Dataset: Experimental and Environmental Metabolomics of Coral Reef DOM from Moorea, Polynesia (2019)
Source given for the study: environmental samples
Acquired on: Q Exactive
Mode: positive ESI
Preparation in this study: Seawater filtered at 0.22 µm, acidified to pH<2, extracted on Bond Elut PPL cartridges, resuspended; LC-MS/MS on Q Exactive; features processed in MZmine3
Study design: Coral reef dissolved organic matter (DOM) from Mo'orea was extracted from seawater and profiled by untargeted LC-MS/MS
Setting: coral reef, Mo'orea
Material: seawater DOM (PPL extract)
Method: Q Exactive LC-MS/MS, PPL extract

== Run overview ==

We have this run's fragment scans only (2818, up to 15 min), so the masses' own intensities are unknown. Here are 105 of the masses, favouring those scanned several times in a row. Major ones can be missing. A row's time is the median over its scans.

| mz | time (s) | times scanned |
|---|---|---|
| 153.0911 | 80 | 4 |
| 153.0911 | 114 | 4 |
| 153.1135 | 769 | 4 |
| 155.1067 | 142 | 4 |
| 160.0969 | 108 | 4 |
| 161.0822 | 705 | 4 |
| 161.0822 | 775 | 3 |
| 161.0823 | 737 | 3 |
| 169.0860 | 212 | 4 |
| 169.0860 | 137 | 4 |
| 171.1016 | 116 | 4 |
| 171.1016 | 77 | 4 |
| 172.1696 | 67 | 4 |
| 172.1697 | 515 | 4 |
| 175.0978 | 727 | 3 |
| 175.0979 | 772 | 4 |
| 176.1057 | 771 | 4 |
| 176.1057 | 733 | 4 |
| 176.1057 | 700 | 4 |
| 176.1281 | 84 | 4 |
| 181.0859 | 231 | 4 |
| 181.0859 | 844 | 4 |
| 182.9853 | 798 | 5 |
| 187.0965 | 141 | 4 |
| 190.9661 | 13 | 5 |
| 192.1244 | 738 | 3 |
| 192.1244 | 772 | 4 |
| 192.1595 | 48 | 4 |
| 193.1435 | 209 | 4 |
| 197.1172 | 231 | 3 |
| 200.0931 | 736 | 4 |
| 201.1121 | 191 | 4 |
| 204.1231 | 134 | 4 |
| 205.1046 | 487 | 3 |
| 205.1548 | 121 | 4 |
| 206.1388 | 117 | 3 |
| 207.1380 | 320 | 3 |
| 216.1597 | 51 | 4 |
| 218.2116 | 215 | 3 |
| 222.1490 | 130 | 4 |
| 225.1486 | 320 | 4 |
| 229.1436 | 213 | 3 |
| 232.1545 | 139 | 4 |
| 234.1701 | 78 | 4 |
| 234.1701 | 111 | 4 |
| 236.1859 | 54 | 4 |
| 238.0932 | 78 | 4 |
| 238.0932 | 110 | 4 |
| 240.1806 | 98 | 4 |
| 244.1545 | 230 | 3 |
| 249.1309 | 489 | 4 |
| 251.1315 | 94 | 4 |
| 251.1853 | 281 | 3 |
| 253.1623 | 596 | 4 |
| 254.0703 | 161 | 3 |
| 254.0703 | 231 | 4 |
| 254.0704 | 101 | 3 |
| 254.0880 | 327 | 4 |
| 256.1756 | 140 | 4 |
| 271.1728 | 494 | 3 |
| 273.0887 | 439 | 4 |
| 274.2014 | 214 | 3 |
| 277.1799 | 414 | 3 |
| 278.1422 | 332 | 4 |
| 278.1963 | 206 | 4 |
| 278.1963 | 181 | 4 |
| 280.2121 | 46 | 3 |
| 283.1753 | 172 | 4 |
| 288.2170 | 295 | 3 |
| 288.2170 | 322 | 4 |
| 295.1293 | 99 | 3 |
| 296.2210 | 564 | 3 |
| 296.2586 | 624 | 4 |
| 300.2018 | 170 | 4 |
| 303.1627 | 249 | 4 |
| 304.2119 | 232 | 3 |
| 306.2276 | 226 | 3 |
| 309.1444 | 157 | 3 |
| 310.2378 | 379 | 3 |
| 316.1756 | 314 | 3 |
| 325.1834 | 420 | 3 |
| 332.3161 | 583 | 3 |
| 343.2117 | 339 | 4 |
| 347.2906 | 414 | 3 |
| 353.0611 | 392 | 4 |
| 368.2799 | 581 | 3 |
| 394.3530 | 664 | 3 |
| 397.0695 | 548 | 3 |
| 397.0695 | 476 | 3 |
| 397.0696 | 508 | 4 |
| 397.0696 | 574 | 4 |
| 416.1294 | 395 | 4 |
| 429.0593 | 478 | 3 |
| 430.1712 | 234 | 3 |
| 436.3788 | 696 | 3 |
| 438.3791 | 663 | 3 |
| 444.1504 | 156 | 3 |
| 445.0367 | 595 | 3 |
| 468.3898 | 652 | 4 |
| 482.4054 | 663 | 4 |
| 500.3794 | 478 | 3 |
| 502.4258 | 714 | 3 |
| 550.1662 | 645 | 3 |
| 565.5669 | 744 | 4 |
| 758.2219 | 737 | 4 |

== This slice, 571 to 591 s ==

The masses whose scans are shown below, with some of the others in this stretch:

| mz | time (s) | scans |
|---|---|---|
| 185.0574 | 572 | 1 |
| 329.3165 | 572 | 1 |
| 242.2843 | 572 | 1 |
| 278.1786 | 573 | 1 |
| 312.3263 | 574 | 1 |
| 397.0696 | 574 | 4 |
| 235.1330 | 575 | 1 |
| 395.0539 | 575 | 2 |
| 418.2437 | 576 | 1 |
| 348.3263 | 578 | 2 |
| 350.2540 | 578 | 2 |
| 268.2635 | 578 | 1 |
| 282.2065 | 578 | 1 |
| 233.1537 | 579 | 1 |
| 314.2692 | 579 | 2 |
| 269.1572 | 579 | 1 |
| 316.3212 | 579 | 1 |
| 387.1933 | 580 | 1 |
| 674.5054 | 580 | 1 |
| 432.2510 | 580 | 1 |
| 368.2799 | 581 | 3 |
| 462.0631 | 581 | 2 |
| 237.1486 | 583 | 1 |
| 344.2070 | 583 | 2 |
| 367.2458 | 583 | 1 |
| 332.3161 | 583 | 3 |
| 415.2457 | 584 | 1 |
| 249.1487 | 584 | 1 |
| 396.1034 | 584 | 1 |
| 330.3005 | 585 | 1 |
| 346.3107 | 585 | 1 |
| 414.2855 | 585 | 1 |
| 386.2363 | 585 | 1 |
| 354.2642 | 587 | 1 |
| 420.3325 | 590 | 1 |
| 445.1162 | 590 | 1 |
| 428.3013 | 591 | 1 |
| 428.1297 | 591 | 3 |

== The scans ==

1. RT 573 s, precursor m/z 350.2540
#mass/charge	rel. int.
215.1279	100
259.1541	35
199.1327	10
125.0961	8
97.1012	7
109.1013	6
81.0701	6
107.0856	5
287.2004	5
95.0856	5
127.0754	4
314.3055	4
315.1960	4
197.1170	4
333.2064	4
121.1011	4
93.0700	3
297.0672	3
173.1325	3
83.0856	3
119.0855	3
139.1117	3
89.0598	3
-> Ion formula C17H36NO6+; adduct and structure open. Much of the strong signal is not assigned to this ion.

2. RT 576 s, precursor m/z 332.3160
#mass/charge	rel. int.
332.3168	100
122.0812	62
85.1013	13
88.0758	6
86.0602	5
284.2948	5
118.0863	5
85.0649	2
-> Ion formula probably C19H42NO3+.
Peak formulas, by exact mass:
- m/z 332.3168 C19H42NO3+ precursor
- m/z 284.2948 C18H38NO+ loss of CH4O2
- m/z 122.0812 C4H12NO3+
- m/z 118.0863 C5H12NO2+
- m/z 88.0758 C4H10NO+
- m/z 86.0602 C4H8NO+
- m/z 85.1013 C6H13+

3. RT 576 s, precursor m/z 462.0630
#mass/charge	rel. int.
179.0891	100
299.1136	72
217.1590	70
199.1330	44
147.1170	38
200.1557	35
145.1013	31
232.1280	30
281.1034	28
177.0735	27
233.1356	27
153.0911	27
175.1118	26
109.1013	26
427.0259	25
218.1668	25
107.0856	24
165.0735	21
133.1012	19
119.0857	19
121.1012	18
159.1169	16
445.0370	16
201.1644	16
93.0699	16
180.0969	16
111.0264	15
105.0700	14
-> Precursor loses NH3 to 445.0370, H2O + NH3 to 427.0259. Fragments with one fitting formula: 159.1169 C12H15+, 153.0911 C9H13O2+, 147.1170 C11H15+, 145.1013 C11H13+, 133.1012 C10H13+, 119.0857 C9H11+, 109.1013 C8H13+, 107.0856 C8H11+, 105.0700 C8H9+, 93.0699 C7H9+. No formula scored well. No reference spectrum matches.

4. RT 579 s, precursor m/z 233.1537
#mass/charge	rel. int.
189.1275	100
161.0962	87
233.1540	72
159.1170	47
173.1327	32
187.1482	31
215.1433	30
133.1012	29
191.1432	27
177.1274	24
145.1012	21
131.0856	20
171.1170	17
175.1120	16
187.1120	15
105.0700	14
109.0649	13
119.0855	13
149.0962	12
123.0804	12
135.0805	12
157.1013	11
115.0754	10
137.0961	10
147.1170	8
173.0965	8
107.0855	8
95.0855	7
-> Ion formula C15H21O2+; adduct and structure open.
Peak formulas, by exact mass:
- m/z 233.1540 C15H21O2+ precursor
- m/z 215.1433 C15H19O+ loss of H2O
- m/z 191.1432 C13H19O+ loss of C2H2O
- m/z 189.1275 C13H17O+ loss of C2H4O
- m/z 187.1482 C14H19+ loss of CH2O2
- m/z 187.1120 C13H15O+ loss of C2H6O
- m/z 177.1274 C12H17O+ loss of C3H4O
- m/z 175.1120 C12H15O+ loss of C3H6O
- m/z 173.1327 C13H17+ loss of C2H4O2
- m/z 173.0965 C12H13O+ loss of C3H8O
- m/z 171.1170 C13H15+ loss of C2H6O2
- m/z 161.0962 C11H13O+ loss of C4H8O
- m/z 159.1170 C12H15+ loss of C3H6O2
- m/z 157.1013 C12H13+ loss of C3H8O2
- m/z 149.0962 C10H13O+ loss of C5H8O
- m/z 147.1170 C11H15+ loss of C4H6O2
- m/z 145.1012 C11H13+ loss of C4H8O2
- m/z 137.0961 C9H13O+ loss of C6H8O
- m/z 135.0805 C9H11O+ loss of C6H10O
- m/z 133.1012 C10H13+
- m/z 131.0856 C10H11+
- m/z 119.0855 C9H11+
- m/z 115.0754 C6H11O2+
- m/z 109.0649 C7H9O+
- m/z 107.0855 C8H11+
- m/z 105.0700 C8H9+
- m/z 95.0855 C7H11+

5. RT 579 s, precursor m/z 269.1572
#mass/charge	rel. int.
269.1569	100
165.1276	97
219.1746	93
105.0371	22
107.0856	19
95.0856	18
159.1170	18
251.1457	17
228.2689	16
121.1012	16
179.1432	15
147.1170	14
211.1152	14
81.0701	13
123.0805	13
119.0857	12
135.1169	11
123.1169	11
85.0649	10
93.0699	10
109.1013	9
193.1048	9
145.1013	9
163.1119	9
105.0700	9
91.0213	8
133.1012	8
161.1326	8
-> Ion formula probably C15H25O2S+.
Structure candidates for C15H24O2S [M+H]+, most likely first:
- CC(C)=CCCC(C)=CCC1C(C)=CCS1(=O)=O 13%
- CC(C)=CCCC(C)=CCC1C=C(C)CS1(=O)=O 7%
- CC(C)=CCCC(C)=CCCC1=CCS(=O)(=O)C1 6%
- CC(C)=CCCC(C)=CCC1C(C)C=CS1(=O)=O 5%
- other 69%
Peak formulas, by exact mass:
- m/z 269.1569 C15H25O2S+ precursor
- m/z 251.1457 C15H23OS+ loss of H2O
- m/z 219.1746 C15H23O+ loss of H2OS
- m/z 211.1152 C12H19OS+ loss of C3H6O
- m/z 193.1048 C12H17S+ loss of C3H8O2
- m/z 179.1432 C12H19O+ loss of C3H6OS
- m/z 165.1276 C11H17O+
- m/z 163.1119 C11H15O+
- m/z 161.1326 C12H17+
- m/z 159.1170 C12H15+
- m/z 147.1170 C11H15+
- m/z 145.1013 C11H13+
- m/z 135.1169 C10H15+
- m/z 133.1012 C10H13+
- m/z 123.1169 C9H15+
- m/z 119.0857 C9H11+
- m/z 109.1013 C8H13+
- m/z 107.0856 C8H11+
- m/z 105.0700 C8H9+
- m/z 105.0371 C4H9OS+
- m/z 95.0856 C7H11+
- m/z 93.0699 C7H9+
- m/z 91.0213 C3H7OS+
- m/z 85.0649 C5H9O+
- m/z 81.0701 C6H9+

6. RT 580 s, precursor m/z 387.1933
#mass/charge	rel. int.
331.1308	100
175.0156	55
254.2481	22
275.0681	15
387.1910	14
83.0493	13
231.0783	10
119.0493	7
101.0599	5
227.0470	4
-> Ion C21H27N2O5+, likely [M+H]+ of C21H26N2O5; structure open.

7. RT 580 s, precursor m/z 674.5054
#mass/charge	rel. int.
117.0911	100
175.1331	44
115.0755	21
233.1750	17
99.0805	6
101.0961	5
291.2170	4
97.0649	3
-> Likely PPG (11), CC(O)COC(C)COC(C)COC(C)COC(C)COC(C)COC(C)COC(C)COC(C)COC(C)COC(C)CO (C33H68O12, [M+NH4]+). Likely class: Organooxygen compounds.
Structure candidates for C33H68O12 [M+NH4]+, most likely first:
- PPG (11), CC(O)COC(C)COC(C)COC(C)COC(C)COC(C)COC(C)COC(C)COC(C)COC(C)COC(C)CO 71%
- other 29%
Peak formulas, by exact mass:
- m/z 233.1750 C12H25O4+
- m/z 175.1331 C9H19O3+
- m/z 117.0911 C6H13O2+
- m/z 115.0755 C6H11O2+
- m/z 101.0961 C6H13O+
- m/z 99.0805 C6H11O+

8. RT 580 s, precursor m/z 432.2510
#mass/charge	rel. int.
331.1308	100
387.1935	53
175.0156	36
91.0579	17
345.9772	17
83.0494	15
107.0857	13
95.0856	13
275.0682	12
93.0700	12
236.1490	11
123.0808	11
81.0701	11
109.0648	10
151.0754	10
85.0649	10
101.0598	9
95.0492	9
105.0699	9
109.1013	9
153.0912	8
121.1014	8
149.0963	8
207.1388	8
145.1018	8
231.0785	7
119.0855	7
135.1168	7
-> Precursor loses C2H7N to 387.1935. Fragments with one fitting formula: 153.0912 C9H13O2+, 151.0754 C9H11O2+, 149.0963 C10H13O+, 135.1168 C10H15+, 119.0855 C9H11+, 109.1013 C8H13+, 109.0648 C7H9O+, 107.0857 C8H11+, 105.0699 C8H9+, 101.0598 C5H9O2+, 95.0856 C7H11+, 95.0492 C6H7O+, 93.0700 C7H9+, 85.0649 C5H9O+, 83.0494 C5H7O+, 81.0701 C6H9+. Formula candidates: C21H39NO6P+ 0.25. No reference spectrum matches.

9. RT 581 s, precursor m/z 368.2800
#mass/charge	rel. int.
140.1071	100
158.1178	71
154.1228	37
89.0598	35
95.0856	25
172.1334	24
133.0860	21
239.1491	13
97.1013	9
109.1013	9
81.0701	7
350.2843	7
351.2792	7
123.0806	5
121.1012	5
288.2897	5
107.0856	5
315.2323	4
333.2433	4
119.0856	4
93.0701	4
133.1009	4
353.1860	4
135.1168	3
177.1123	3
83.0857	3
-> Ion formula C21H38NO4+; adduct and structure open.
Peak formulas, by exact mass:
- m/z 333.2433 C21H33O3+ loss of H2O + NH3
- m/z 315.2323 C21H31O2+ loss of 2 H2O + NH3
- m/z 172.1334 C9H18NO2+
- m/z 158.1178 C8H16NO2+
- m/z 154.1228 C9H16NO+
- m/z 140.1071 C8H14NO+
- m/z 109.1013 C8H13+
- m/z 107.0856 C8H11+
- m/z 97.1013 C7H13+
- m/z 95.0856 C7H11+
- m/z 81.0701 C6H9+

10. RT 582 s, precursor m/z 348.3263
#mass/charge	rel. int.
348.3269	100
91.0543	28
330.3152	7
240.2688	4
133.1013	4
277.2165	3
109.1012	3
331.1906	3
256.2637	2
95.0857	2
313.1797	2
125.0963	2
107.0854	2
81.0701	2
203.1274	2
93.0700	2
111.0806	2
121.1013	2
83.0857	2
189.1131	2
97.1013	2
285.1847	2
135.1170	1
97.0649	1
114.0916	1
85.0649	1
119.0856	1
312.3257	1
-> Ion formula C23H42NO+; adduct and structure open.
Peak formulas, by exact mass:
- m/z 348.3269 C23H42NO+ precursor
- m/z 330.3152 C23H40N+ loss of H2O
- m/z 256.2637 C16H34NO+ loss of C7H8
- m/z 240.2688 C16H34N+
- m/z 135.1170 C10H15+
- m/z 133.1013 C10H13+
- m/z 125.0963 C8H13O+
- m/z 119.0856 C9H11+
- m/z 114.0916 C6H12NO+
- m/z 111.0806 C7H11O+
- m/z 109.1012 C8H13+
- m/z 107.0854 C8H11+
- m/z 97.1013 C7H13+
- m/z 97.0649 C6H9O+
- m/z 95.0857 C7H11+
- m/z 93.0700 C7H9+
- m/z 91.0543 C7H7+
- m/z 85.0649 C5H9O+
- m/z 83.0857 C6H11+
- m/z 81.0701 C6H9+

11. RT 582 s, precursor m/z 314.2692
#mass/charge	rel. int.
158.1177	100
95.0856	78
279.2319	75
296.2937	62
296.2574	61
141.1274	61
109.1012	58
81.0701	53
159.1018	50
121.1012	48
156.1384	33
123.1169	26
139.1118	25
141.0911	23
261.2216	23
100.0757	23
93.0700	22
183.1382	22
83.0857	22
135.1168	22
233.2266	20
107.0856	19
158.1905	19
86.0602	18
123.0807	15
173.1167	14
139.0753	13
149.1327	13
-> Ion C18H36NO3+, likely [M+H]+ of C18H35NO3; structure open.
Peak formulas, by exact mass:
- m/z 279.2319 C18H31O2+ loss of H2O + NH3
- m/z 261.2216 C18H29O+ loss of 2 H2O + NH3
- m/z 233.2266 C17H29+
- m/z 183.1382 C11H19O2+
- m/z 173.1167 C9H17O3+
- m/z 159.1018 C8H15O3+
- m/z 158.1905 C10H24N+
- m/z 158.1177 C8H16NO2+
- m/z 156.1384 C9H18NO+
- m/z 149.1327 C11H17+
- m/z 141.1274 C9H17O+
- m/z 141.0911 C8H13O2+
- m/z 139.1118 C9H15O+
- m/z 139.0753 C8H11O2+
- m/z 135.1168 C10H15+
- m/z 123.1169 C9H15+
- m/z 109.1012 C8H13+
- m/z 107.0856 C8H11+
- m/z 100.0757 C5H10NO+
- m/z 95.0856 C7H11+
- m/z 93.0700 C7H9+
- m/z 86.0602 C4H8NO+
- m/z 83.0857 C6H11+
- m/z 81.0701 C6H9+

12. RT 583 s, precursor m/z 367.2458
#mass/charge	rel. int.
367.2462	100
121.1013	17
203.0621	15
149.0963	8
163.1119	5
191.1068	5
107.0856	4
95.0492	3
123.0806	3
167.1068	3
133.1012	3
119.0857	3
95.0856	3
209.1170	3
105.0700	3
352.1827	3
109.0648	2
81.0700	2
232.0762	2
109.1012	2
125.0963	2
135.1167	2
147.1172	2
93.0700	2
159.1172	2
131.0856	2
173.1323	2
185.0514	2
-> Ion C19H36NaO5+, likely [M+Na]+ of C19H36O5; structure open. Another ion of the same compound would help confirm this.
Peak formulas, by exact mass:
- m/z 367.2462 C19H36NaO5+ precursor
- m/z 191.1068 C12H15O2+
- m/z 173.1323 C13H17+
- m/z 167.1068 C10H15O2+
- m/z 163.1119 C11H15O+
- m/z 159.1172 C12H15+
- m/z 149.0963 C10H13O+
- m/z 147.1172 C11H15+
- m/z 135.1167 C10H15+
- m/z 133.1012 C10H13+
- m/z 131.0856 C10H11+
- m/z 125.0963 C8H13O+
- m/z 119.0857 C9H11+
- m/z 109.1012 C8H13+
- m/z 109.0648 C7H9O+
- m/z 107.0856 C8H11+
- m/z 105.0700 C8H9+
- m/z 95.0856 C7H11+
- m/z 95.0492 C6H7O+
- m/z 93.0700 C7H9+
- m/z 81.0700 C6H9+

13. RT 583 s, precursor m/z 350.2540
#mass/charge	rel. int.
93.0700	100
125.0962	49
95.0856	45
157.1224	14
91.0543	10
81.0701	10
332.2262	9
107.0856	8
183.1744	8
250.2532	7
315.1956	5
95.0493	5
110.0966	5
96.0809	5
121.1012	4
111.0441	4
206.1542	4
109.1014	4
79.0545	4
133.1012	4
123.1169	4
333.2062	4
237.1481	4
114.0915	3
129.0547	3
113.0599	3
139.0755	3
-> Ion formula probably C17H36NO6+. Another ion of the same compound would help confirm this.
Peak formulas, by exact mass:
- m/z 183.1744 C12H23O+
- m/z 157.1224 C9H17O2+
- m/z 125.0962 C8H13O+
- m/z 111.0441 C6H7O2+
- m/z 110.0966 C7H12N+
- m/z 109.1014 C8H13+
- m/z 107.0856 C8H11+
- m/z 96.0809 C6H10N+
- m/z 95.0856 C7H11+
- m/z 95.0493 C6H7O+
- m/z 93.0700 C7H9+
- m/z 91.0543 C7H7+
- m/z 81.0701 C6H9+
- m/z 79.0545 C6H7+

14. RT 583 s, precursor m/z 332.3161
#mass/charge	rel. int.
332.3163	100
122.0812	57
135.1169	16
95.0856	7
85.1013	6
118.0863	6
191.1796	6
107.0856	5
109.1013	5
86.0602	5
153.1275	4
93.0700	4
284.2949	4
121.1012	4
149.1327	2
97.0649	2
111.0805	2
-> Ion formula probably C19H42NO3+. This scan alone may not settle the call.
Peak formulas, by exact mass:
- m/z 332.3163 C19H42NO3+ precursor
- m/z 284.2949 C18H38NO+ loss of CH4O2
- m/z 153.1275 C10H17O+
- m/z 135.1169 C10H15+
- m/z 122.0812 C4H12NO3+
- m/z 118.0863 C5H12NO2+
- m/z 109.1013 C8H13+
- m/z 107.0856 C8H11+
- m/z 95.0856 C7H11+
- m/z 93.0700 C7H9+
- m/z 86.0602 C4H8NO+
- m/z 85.1013 C6H13+

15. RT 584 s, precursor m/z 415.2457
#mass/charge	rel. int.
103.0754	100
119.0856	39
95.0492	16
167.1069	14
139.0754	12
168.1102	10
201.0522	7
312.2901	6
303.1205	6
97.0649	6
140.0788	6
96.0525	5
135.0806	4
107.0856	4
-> [M+H]+ of C18H39O8P; probably bis(2-butoxyethyl) 2-(3-hydroxybutoxy)ethyl phosphate, CCCCOCCOP(=O)(OCCOCCCC)OCCOCCC(C)O or a near isomer. Likely class: Organic phosphoric acids and derivatives. This scan alone may not settle the call.
Peak formulas, by exact mass:
- m/z 303.1205 C10H24O8P+
- m/z 201.0522 C5H14O6P+
- m/z 167.1069 C10H15O2+
- m/z 139.0754 C8H11O2+
- m/z 135.0806 C9H11O+
- m/z 119.0856 C9H11+
- m/z 103.0754 C5H11O2+
- m/z 97.0649 C6H9O+
- m/z 95.0492 C6H7O+

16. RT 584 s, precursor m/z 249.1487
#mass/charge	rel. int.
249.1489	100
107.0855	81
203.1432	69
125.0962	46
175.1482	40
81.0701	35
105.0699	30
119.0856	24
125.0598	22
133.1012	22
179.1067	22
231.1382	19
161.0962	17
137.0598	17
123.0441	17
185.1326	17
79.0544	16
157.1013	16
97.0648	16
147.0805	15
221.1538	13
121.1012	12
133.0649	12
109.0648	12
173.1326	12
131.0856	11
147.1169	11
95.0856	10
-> Ion formula C15H21O3+; adduct and structure open. Likely class: Prenol lipids.
Peak formulas, by exact mass:
- m/z 249.1489 C15H21O3+ precursor
- m/z 231.1382 C15H19O2+ loss of H2O
- m/z 221.1538 C14H21O2+ loss of CO
- m/z 203.1432 C14H19O+ loss of CH2O2
- m/z 185.1326 C14H17+ loss of CH2O2 + H2O
- m/z 179.1067 C11H15O2+ loss of C4H6O
- m/z 175.1482 C13H19+ loss of C2H2O3
- m/z 173.1326 C13H17+ loss of C2H4O3
- m/z 161.0962 C11H13O+ loss of C4H8O2
- m/z 157.1013 C12H13+ loss of C3H8O3
- m/z 147.1169 C11H15+
- m/z 147.0805 C10H11O+
- m/z 137.0598 C8H9O2+
- m/z 133.1012 C10H13+
- m/z 133.0649 C9H9O+
- m/z 131.0856 C10H11+
- m/z 125.0962 C8H13O+
- m/z 125.0598 C7H9O2+
- m/z 123.0441 C7H7O2+
- m/z 119.0856 C9H11+
- m/z 109.0648 C7H9O+
- m/z 107.0855 C8H11+
- m/z 105.0699 C8H9+
- m/z 97.0648 C6H9O+
- m/z 95.0856 C7H11+
- m/z 81.0701 C6H9+
- m/z 79.0544 C6H7+

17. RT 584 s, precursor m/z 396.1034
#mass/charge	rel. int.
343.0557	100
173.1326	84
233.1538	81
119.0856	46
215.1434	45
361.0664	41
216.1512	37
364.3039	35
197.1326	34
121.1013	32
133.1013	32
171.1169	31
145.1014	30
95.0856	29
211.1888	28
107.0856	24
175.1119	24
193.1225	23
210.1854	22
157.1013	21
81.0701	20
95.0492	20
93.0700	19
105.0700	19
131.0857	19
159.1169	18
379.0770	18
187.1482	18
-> Precursor loses NH3 to 379.0770, H2O + NH3 to 361.0664. Fragments with one fitting formula: 173.1326 C13H17+, 171.1169 C13H15+, 159.1169 C12H15+, 157.1013 C12H13+, 145.1014 C11H13+, 133.1013 C10H13+, 131.0857 C10H11+, 119.0856 C9H11+, 107.0856 C8H11+, 105.0700 C8H9+, 95.0856 C7H11+, 95.0492 C6H7O+, 93.0700 C7H9+, 81.0701 C6H9+. Formula candidates: C19H23ClNO4S+ 0.15. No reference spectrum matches.

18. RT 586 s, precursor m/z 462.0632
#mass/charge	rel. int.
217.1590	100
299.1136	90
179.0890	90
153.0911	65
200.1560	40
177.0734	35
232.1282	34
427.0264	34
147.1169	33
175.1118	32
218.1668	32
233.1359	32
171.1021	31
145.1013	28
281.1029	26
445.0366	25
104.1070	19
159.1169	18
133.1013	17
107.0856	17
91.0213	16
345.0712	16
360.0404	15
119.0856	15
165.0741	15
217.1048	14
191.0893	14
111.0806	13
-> Precursor loses NH3 to 445.0366, H2O + NH3 to 427.0264. Fragments with one fitting formula: 171.1021 C9H15O3+, 159.1169 C12H15+, 153.0911 C9H13O2+, 147.1169 C11H15+, 145.1013 C11H13+, 133.1013 C10H13+, 119.0856 C9H11+, 111.0806 C7H11O+, 107.0856 C8H11+, 104.1070 C5H14NO+. No formula scored well. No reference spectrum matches.

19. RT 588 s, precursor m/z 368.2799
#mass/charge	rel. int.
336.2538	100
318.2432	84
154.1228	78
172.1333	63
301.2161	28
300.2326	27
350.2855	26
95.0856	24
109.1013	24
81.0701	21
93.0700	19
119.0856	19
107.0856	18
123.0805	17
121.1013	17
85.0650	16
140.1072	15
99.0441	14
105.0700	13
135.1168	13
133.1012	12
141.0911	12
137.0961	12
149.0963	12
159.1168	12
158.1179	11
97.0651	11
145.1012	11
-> Ion formula C21H38NO4+; adduct and structure open.
Peak formulas, by exact mass:
- m/z 336.2538 C20H34NO3+ loss of CH4O
- m/z 318.2432 C20H32NO2+
- m/z 301.2161 C20H29O2+
- m/z 300.2326 C20H30NO+
- m/z 172.1333 C9H18NO2+
- m/z 159.1168 C12H15+
- m/z 158.1179 C8H16NO2+
- m/z 154.1228 C9H16NO+
- m/z 149.0963 C10H13O+
- m/z 145.1012 C11H13+
- m/z 141.0911 C8H13O2+
- m/z 140.1072 C8H14NO+
- m/z 137.0961 C9H13O+
- m/z 135.1168 C10H15+
- m/z 133.1012 C10H13+
- m/z 119.0856 C9H11+
- m/z 109.1013 C8H13+
- m/z 107.0856 C8H11+
- m/z 105.0700 C8H9+
- m/z 99.0441 C5H7O2+
- m/z 97.0651 C6H9O+
- m/z 95.0856 C7H11+
- m/z 93.0700 C7H9+
- m/z 85.0650 C5H9O+
- m/z 81.0701 C6H9+

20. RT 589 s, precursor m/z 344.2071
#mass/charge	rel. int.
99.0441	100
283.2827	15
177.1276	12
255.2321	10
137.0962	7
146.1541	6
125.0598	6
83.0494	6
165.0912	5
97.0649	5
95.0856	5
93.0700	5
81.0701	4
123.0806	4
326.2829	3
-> Ion C17H30NO6+, likely [M+NH4]+ of C17H26O6; structure open.
Peak formulas, by exact mass:
- m/z 177.1276 C12H17O+
- m/z 165.0912 C10H13O2+
- m/z 137.0962 C9H13O+
- m/z 125.0598 C7H9O2+
- m/z 99.0441 C5H7O2+
- m/z 97.0649 C6H9O+
- m/z 95.0856 C7H11+
- m/z 93.0700 C7H9+
- m/z 83.0494 C5H7O+
- m/z 81.0701 C6H9+

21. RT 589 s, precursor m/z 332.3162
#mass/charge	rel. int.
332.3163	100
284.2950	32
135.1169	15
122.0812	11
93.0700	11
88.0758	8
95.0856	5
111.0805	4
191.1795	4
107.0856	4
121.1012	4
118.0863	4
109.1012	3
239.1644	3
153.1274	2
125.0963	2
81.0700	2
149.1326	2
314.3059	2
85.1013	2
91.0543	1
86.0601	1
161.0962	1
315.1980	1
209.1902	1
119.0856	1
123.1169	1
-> Ion formula probably C19H42NO3+. This scan alone may not settle the call.
Peak formulas, by exact mass:
- m/z 332.3163 C19H42NO3+ precursor
- m/z 314.3059 C19H40NO2+ loss of H2O
- m/z 284.2950 C18H38NO+ loss of CH4O2
- m/z 153.1274 C10H17O+
- m/z 149.1326 C11H17+
- m/z 135.1169 C10H15+
- m/z 125.0963 C8H13O+
- m/z 122.0812 C4H12NO3+
- m/z 118.0863 C5H12NO2+
- m/z 111.0805 C7H11O+
- m/z 109.1012 C8H13+
- m/z 107.0856 C8H11+
- m/z 95.0856 C7H11+
- m/z 93.0700 C7H9+
- m/z 91.0543 C7H7+
- m/z 88.0758 C4H10NO+
- m/z 86.0601 C4H8NO+
- m/z 85.1013 C6H13+
- m/z 81.0700 C6H9+

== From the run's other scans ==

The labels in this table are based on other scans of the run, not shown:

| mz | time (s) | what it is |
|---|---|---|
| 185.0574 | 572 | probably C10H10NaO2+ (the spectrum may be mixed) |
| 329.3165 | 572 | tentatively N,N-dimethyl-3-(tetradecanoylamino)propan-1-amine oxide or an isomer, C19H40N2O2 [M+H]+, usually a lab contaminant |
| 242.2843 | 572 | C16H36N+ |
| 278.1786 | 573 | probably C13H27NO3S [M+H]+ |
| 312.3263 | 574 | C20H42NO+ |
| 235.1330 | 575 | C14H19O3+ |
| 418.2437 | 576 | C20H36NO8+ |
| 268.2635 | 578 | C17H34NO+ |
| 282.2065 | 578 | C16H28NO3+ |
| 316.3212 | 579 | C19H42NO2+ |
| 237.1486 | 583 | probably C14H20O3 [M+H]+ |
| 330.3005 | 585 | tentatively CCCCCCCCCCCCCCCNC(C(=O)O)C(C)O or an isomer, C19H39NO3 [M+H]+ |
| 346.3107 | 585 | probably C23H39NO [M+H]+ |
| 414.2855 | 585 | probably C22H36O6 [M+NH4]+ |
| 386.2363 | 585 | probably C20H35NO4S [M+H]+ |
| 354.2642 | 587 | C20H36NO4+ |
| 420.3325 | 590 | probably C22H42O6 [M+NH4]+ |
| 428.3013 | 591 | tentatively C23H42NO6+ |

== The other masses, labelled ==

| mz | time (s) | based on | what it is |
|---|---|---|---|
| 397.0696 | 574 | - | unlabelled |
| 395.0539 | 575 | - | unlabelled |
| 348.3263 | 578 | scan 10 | C23H42NO+ |
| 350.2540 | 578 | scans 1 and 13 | probably C17H36NO6+ (the spectrum may be mixed) |
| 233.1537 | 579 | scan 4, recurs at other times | C15H21O2+ (perhaps background, or a peak's tail) |
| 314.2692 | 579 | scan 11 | probably C18H35NO3 [M+H]+ |
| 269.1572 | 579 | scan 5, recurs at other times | tentatively C15H25O2S+ (perhaps background, or a peak's tail) |
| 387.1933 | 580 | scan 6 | probably C21H26N2O5 [M+H]+ |
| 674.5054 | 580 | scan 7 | likely PPG (11), C33H68O12 [M+NH4]+, usually a lab contaminant |
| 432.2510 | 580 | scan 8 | unlabelled |
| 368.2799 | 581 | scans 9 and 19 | C21H38NO4+ |
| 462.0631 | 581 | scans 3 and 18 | unlabelled |
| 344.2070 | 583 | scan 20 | probably C17H26O6 [M+NH4]+ |
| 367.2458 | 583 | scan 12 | probably C19H36O5 [M+Na]+ |
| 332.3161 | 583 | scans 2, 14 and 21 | tentatively C19H42NO3+ |
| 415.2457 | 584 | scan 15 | likely bis(2-butoxyethyl) 2-(3-hydroxybutoxy)ethyl phosphate or an isomer, C18H39O8P [M+H]+, usually a lab contaminant |
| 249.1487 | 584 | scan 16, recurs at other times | C15H21O3+ (perhaps background, or a peak's tail) |
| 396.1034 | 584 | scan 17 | unlabelled |
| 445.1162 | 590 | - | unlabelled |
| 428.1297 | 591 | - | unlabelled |